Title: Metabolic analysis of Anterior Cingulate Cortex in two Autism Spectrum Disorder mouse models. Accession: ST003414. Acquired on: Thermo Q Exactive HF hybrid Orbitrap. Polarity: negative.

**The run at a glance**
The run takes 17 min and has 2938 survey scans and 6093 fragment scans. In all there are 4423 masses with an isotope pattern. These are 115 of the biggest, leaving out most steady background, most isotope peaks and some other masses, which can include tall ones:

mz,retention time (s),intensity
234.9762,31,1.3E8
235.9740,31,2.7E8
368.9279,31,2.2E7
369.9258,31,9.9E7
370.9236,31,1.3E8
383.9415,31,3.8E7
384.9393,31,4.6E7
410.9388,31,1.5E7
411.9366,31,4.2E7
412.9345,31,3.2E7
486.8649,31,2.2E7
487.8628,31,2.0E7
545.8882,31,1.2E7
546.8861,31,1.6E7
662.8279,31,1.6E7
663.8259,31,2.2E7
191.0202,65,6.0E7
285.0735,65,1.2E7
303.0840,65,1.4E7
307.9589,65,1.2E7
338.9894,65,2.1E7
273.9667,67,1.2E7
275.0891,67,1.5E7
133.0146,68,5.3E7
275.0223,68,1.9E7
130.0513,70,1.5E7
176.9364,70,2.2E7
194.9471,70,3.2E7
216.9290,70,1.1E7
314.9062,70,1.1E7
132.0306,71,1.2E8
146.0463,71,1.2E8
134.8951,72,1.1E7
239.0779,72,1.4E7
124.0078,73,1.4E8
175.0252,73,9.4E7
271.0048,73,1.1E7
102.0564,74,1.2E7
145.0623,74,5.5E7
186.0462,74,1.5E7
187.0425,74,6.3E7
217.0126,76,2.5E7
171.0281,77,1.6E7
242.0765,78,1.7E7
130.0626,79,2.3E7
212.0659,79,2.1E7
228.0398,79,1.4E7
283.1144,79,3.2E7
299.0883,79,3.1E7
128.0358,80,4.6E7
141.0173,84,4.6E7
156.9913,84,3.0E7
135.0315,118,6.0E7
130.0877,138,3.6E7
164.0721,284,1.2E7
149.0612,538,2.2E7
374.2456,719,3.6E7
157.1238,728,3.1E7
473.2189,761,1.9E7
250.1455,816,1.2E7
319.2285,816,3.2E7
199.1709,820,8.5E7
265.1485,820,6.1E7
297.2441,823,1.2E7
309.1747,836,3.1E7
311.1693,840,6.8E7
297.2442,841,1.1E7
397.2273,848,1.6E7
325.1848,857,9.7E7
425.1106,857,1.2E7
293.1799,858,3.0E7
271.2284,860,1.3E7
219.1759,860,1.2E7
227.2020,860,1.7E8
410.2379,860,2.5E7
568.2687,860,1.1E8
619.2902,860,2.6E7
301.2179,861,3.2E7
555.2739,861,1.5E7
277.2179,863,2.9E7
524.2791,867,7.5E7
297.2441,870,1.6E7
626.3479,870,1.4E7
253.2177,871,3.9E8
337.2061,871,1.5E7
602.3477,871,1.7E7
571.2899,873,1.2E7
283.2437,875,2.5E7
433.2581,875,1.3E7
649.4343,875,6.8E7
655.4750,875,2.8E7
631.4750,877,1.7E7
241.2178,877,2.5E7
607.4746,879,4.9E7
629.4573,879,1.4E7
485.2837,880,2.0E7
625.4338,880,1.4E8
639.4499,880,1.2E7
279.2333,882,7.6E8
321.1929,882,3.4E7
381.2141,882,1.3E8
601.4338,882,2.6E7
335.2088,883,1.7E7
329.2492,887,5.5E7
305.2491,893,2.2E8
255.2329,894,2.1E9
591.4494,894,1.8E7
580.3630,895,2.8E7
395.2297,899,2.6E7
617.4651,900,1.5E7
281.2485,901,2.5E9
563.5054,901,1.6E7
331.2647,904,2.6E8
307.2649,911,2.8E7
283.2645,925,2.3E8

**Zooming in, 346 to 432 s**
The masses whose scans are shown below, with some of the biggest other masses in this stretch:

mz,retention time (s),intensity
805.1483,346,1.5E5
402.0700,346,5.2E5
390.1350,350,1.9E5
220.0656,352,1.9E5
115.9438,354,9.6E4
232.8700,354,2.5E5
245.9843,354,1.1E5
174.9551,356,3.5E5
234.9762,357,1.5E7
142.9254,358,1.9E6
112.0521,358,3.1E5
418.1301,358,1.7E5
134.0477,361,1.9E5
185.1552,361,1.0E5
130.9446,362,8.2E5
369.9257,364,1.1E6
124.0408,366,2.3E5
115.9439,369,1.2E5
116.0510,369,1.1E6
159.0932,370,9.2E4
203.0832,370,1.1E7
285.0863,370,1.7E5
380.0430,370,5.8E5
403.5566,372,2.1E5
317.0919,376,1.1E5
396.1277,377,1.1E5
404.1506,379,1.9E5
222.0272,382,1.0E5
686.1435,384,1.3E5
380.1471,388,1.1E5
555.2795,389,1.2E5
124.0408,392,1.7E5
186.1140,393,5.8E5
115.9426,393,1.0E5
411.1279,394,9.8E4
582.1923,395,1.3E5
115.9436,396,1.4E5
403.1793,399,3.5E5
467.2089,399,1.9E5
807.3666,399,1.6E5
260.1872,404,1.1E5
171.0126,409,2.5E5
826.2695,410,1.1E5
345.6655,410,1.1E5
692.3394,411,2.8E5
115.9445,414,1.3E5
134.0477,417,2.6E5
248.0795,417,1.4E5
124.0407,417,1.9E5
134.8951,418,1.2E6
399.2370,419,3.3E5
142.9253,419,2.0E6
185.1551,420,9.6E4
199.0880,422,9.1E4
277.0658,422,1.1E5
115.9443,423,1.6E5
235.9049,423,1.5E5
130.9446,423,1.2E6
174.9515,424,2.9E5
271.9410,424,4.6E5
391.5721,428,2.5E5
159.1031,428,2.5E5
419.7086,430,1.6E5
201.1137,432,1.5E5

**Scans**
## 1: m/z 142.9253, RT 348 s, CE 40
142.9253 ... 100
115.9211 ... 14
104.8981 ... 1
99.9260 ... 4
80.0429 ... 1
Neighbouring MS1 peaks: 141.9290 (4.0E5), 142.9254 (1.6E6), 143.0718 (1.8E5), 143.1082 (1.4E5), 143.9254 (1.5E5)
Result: Best ion formula, uncertain: C3BrN2-. A better scan would help confirm this.

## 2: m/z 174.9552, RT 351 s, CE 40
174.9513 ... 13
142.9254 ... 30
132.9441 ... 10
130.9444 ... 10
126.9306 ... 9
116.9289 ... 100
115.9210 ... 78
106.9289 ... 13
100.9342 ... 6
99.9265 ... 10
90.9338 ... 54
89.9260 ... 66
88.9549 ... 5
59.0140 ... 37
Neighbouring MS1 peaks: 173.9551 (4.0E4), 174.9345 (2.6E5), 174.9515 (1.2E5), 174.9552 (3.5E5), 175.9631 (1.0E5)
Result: Likely inorganic or metal-containing ion. (p = 0.80) The spectrum may be mixed.

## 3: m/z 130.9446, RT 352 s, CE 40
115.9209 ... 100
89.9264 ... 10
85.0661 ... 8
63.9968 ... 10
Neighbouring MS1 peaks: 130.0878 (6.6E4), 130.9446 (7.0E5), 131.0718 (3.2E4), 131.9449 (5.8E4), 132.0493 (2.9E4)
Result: Likely inorganic or metal-containing ion. (p = 0.80)

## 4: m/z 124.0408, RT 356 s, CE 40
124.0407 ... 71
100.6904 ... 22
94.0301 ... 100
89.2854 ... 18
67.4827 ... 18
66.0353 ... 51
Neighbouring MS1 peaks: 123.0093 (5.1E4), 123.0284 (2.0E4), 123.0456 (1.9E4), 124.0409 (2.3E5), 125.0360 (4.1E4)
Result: Likely formula C6H7NO2 ([M-H]-, ion C6H6NO2-). (p = 0.99).
Peak assignments:
  124.0407 C6H6NO2- (precursor)
  94.0301 C5H4NO- (loss of CH2O)
  66.0353 C4H4N- (loss of C2H2O2)
Candidates for C6H7NO2 [M-H]-, with the chance of each:
  5-(hydroxymethyl)-1H-pyrrole-2-carbaldehyde, O=Cc1ccc(CO)[nH]1 (0.33)
  4-(hydroxymethyl)-1H-pyrrole-2-carbaldehyde, O=Cc1cc(CO)c[nH]1 (0.11)
  3-(hydroxymethyl)-1H-pyrrole-2-carbaldehyde, O=Cc1[nH]ccc1CO (0.03)
  other (0.53)

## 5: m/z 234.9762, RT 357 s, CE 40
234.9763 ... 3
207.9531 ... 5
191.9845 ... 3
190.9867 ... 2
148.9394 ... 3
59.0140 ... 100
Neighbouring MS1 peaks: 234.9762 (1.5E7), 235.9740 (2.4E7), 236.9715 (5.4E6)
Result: Candidate ion formulas, none certain: C6H4ClN2O6- 0.10. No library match.

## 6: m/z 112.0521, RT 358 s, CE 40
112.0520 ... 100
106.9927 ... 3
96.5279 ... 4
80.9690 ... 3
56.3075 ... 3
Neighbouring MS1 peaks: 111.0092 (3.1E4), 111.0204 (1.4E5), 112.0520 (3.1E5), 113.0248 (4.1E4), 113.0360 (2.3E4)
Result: Best ion formula, uncertain: C4H6N3O-. A better scan would help confirm this.

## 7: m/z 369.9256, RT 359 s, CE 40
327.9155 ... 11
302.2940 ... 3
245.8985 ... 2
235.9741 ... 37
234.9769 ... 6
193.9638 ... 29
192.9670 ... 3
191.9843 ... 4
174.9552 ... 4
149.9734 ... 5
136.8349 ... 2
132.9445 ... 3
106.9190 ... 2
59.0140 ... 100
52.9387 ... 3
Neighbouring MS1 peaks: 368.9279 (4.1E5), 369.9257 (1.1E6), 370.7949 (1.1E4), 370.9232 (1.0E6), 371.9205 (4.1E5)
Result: Likely inorganic or metal-containing ion. (p = 0.80)

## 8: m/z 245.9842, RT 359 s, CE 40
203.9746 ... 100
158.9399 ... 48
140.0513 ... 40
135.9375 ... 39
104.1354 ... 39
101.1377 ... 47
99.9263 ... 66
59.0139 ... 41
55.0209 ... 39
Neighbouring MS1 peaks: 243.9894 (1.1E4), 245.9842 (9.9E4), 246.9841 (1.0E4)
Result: Likely inorganic or metal-containing ion. (p = 0.80)

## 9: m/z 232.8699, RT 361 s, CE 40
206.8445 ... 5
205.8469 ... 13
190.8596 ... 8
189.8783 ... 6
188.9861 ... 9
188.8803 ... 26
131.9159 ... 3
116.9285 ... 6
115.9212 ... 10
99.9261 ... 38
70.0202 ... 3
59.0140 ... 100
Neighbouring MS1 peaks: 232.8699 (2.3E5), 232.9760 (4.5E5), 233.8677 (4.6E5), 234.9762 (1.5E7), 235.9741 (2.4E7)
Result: Likely inorganic or metal-containing ion. (p = 0.80) The spectrum may be mixed.

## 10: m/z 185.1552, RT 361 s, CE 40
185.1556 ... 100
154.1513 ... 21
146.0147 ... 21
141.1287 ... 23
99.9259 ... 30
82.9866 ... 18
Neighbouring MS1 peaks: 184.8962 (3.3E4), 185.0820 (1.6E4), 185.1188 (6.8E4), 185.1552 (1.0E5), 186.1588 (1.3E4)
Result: Likely formula C11H22O2 ([M-H]-, ion C11H21O2-). The spectrum may be mixed.

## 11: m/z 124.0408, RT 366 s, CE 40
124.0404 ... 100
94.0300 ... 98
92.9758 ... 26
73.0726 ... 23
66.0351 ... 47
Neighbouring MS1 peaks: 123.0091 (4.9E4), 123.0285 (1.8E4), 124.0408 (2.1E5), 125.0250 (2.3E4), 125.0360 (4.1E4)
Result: Likely formula C6H7NO2 ([M-H]-, ion C6H6NO2-). (p = 0.92).
Peak assignments:
  124.0404 C6H6NO2- (precursor)
  94.0300 C5H4NO- (loss of CH2O)
  66.0351 C4H4N- (loss of C2H2O2)
Candidates for C6H7NO2 [M-H]-, with the chance of each:
  5-(hydroxymethyl)-1H-pyrrole-2-carbaldehyde, O=Cc1ccc(CO)[nH]1 (0.12)
  3-Hydroxypyridine-2-methanol, OCc1ncccc1O (0.04)
  other (0.84)

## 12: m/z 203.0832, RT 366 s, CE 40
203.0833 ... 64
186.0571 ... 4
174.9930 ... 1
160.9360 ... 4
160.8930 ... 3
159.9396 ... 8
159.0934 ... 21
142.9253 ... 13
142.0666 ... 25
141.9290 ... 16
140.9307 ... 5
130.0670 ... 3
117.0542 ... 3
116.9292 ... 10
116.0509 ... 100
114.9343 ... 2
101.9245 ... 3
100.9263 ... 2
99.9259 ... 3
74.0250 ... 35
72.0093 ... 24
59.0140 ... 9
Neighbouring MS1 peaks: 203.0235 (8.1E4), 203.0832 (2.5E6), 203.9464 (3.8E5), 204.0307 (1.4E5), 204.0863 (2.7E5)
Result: Formula C11H12N2O2, ion [M-H]-. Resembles Tryptophan (NC(Cc1c[nH]c2ccccc12)C(=O)O) but not peak for peak; possibly an isomer.
Peak assignments:
  203.0833 C11H11N2O2- (precursor)
  186.0571 C11H8NO2- (loss of NH3)
  159.0934 C10H11N2- (loss of CO2)
  142.0666 C10H8N- (loss of CH3NO2)
  130.0670 C9H8N- (loss of C2H3NO2)
  116.0509 C8H6N- (loss of C3H5NO2)
  74.0250 C2H4NO2-
  72.0093 C2H2NO2-

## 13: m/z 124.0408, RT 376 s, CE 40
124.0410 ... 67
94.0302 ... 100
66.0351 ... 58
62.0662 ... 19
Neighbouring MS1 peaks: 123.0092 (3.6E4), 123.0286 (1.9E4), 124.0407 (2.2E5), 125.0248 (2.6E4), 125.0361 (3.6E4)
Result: Likely formula C6H7NO2 ([M-H]-, ion C6H6NO2-). (p = 0.97).
Peak assignments:
  124.0410 C6H6NO2- (precursor)
  94.0302 C5H4NO- (loss of CH2O)
  66.0351 C4H4N- (loss of C2H2O2)
Candidates for C6H7NO2 [M-H]-, with the chance of each:
  5-(hydroxymethyl)-1H-pyrrole-2-carbaldehyde, O=Cc1ccc(CO)[nH]1 (0.24)
  4-(hydroxymethyl)-1H-pyrrole-2-carbaldehyde, O=Cc1cc(CO)c[nH]1 (0.13)
  3-(hydroxymethyl)-1H-pyrrole-2-carbaldehyde, O=Cc1[nH]ccc1CO (0.09)
  other (0.54)

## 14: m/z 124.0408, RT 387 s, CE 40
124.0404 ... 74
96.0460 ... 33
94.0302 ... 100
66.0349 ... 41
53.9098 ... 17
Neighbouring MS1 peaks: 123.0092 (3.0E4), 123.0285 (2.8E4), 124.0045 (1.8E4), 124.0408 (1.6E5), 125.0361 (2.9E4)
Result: Likely formula C6H7NO2 ([M-H]-, ion C6H6NO2-). (p = 1.00).
Peak assignments:
  124.0404 C6H6NO2- (precursor)
  96.0460 C5H6NO- (loss of CO)
  94.0302 C5H4NO- (loss of CH2O)
  66.0349 C4H4N- (loss of C2H2O2)
Candidates for C6H7NO2 [M-H]-, with the chance of each:
  5-(hydroxymethyl)-1H-pyrrole-2-carbaldehyde, O=Cc1ccc(CO)[nH]1 (0.24)
  4-(hydroxymethyl)-1H-pyrrole-2-carbaldehyde, O=Cc1cc(CO)c[nH]1 (0.13)
  3-(hydroxymethyl)-1H-pyrrole-2-carbaldehyde, O=Cc1[nH]ccc1CO (0.09)
  other (0.54)

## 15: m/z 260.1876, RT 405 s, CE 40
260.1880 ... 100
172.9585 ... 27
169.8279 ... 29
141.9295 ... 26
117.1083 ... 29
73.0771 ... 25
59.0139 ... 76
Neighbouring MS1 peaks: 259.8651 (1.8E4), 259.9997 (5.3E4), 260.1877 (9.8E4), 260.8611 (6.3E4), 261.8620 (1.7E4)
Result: Best ion formula, uncertain: C13H26NO4-. The spectrum may be mixed.

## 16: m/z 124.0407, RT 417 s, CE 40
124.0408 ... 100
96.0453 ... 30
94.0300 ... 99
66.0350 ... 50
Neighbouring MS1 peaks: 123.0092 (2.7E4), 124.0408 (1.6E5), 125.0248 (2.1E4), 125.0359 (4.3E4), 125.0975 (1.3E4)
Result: Likely formula C6H7NO2 ([M-H]-, ion C6H6NO2-). (p = 1.00).
Peak assignments:
  124.0408 C6H6NO2- (precursor)
  96.0453 C5H6NO- (loss of CO)
  94.0300 C5H4NO- (loss of CH2O)
  66.0350 C4H4N- (loss of C2H2O2)
Candidates for C6H7NO2 [M-H]-, with the chance of each:
  5-(hydroxymethyl)-1H-pyrrole-2-carbaldehyde, O=Cc1ccc(CO)[nH]1 (0.24)
  4-(hydroxymethyl)-1H-pyrrole-2-carbaldehyde, O=Cc1cc(CO)c[nH]1 (0.13)
  3-(hydroxymethyl)-1H-pyrrole-2-carbaldehyde, O=Cc1[nH]ccc1CO (0.09)
  other (0.54)

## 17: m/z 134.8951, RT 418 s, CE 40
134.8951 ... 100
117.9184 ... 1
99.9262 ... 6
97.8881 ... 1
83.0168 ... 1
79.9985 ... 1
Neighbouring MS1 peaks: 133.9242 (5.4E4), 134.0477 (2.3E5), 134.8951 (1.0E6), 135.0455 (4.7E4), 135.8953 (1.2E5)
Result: Likely inorganic or metal-containing ion. (p = 0.65)

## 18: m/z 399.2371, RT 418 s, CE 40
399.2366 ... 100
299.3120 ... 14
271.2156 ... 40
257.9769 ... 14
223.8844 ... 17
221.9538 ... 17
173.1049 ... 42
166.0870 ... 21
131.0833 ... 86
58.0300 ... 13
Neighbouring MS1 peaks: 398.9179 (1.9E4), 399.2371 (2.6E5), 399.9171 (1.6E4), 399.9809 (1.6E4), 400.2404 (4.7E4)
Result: Likely formula C17H32N6O5 ([M-H]-, ion C17H31N6O5-). (p = 0.91).
Peak assignments:
  399.2366 C17H31N6O5- (precursor)
  173.1049 C6H13N4O2-
  166.0870 C9H12NO2-
  131.0833 C5H11N2O2-
  58.0300 C2H4NO-

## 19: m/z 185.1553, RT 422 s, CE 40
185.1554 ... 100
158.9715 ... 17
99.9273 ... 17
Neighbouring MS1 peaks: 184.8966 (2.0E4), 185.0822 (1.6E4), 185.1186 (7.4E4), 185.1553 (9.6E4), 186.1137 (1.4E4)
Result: Best ion formula, uncertain: C11H21O2-. A better scan would help confirm this. The spectrum may be mixed.

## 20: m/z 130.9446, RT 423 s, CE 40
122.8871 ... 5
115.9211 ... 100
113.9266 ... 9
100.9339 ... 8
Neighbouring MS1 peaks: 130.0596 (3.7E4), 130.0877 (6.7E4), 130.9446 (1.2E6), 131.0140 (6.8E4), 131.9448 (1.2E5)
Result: Likely inorganic or metal-containing ion. (p = 0.80)

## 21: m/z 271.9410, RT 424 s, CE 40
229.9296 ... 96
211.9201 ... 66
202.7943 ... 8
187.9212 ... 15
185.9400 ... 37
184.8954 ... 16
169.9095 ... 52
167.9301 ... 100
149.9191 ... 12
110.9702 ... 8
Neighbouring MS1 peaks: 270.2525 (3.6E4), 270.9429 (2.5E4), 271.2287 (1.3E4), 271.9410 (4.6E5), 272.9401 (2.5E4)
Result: Likely inorganic or metal-containing ion. (p = 0.80)

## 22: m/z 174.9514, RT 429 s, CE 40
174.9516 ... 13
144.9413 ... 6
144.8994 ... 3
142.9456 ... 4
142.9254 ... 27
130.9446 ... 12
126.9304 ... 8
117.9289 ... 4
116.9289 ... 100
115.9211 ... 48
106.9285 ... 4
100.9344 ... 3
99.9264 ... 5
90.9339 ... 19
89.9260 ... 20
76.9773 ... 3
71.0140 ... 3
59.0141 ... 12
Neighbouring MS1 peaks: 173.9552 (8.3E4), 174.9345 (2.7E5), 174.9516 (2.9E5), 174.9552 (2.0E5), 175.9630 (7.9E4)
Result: Likely inorganic or metal-containing ion. (p = 0.80) The spectrum may be mixed.

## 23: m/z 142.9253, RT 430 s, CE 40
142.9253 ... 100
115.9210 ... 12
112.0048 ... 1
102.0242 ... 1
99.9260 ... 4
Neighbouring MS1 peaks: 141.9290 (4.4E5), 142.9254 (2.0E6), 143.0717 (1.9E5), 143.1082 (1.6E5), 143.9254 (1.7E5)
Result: Best ion formula, uncertain: C3BrN2-. A better scan would help confirm this.

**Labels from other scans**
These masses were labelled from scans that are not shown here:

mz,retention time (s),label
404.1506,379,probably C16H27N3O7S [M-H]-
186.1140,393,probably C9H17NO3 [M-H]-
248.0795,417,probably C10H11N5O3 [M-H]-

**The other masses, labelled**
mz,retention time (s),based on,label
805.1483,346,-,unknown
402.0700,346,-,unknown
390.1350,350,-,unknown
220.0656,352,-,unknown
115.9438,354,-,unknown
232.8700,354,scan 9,probably an inorganic or metal-containing ion
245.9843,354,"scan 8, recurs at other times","probably an inorganic or metal-containing ion (perhaps background, or a peak's tail)"
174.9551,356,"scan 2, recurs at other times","probably an inorganic or metal-containing ion (perhaps background, or a peak's tail)"
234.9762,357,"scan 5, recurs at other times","unknown (perhaps background, or a peak's tail)"
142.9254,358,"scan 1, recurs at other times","tentatively C3BrN2- (perhaps background, or a peak's tail)"
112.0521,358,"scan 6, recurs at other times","tentatively C4H6N3O- (perhaps background, or a peak's tail)"
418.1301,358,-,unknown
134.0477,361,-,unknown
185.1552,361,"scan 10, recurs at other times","probably C11H22O2 [M-H]- (the spectrum may be mixed) (perhaps background, or a peak's tail)"
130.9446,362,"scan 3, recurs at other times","probably an inorganic or metal-containing ion (perhaps background, or a peak's tail)"
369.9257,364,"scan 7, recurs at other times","probably an inorganic or metal-containing ion (perhaps background, or a peak's tail)"
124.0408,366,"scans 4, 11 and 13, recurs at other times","probably C6H7NO2 [M-H]- (perhaps background, or a peak's tail)"
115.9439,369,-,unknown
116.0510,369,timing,probably an in-source fragment of the molecule that gives 203.0832 (tentatively Tryptophan or an isomer)
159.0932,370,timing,probably an in-source fragment of the molecule that gives 203.0832 (tentatively Tryptophan or an isomer)
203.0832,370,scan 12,"tentatively Tryptophan or an isomer, C11H12N2O2 [M-H]-"
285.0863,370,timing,probably [M-H+CH3COONa]- of the molecule that gives 203.0832 (tentatively Tryptophan or an isomer)
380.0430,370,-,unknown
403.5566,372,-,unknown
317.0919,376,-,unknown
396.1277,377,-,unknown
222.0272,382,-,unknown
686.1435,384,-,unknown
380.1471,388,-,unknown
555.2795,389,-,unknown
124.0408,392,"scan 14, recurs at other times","probably C6H7NO2 [M-H]- (perhaps background, or a peak's tail)"
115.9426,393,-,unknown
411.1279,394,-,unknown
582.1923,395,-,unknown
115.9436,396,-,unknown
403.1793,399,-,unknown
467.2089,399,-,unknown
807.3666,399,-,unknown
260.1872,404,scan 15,tentatively C13H26NO4- (the spectrum may be mixed)
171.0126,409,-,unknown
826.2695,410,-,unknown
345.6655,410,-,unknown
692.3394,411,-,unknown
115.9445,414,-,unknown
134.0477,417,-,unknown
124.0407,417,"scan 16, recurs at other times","probably C6H7NO2 [M-H]- (perhaps background, or a peak's tail)"
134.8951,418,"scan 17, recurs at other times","probably an inorganic or metal-containing ion (perhaps background, or a peak's tail)"
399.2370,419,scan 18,probably C17H32N6O5 [M-H]-
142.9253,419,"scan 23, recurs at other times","tentatively C3BrN2- (perhaps background, or a peak's tail)"
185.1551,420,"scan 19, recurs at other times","tentatively C11H21O2- (the spectrum may be mixed) (perhaps background, or a peak's tail)"
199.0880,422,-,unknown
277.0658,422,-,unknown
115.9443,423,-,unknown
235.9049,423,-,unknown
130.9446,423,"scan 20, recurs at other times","probably an inorganic or metal-containing ion (perhaps background, or a peak's tail)"
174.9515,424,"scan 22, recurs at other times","probably an inorganic or metal-containing ion (perhaps background, or a peak's tail)"
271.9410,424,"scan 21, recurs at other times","probably an inorganic or metal-containing ion (perhaps background, or a peak's tail)"
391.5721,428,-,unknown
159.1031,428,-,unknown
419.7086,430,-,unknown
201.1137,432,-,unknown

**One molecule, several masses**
- At 370 s, 4 masses probably come from one molecule, tentatively Tryptophan or an isomer (C11H12N2O2): 203.0832 [M-H]-, 285.0863 [M-H+CH3COONa]-, 116.0510 fragment and 159.0932 fragment.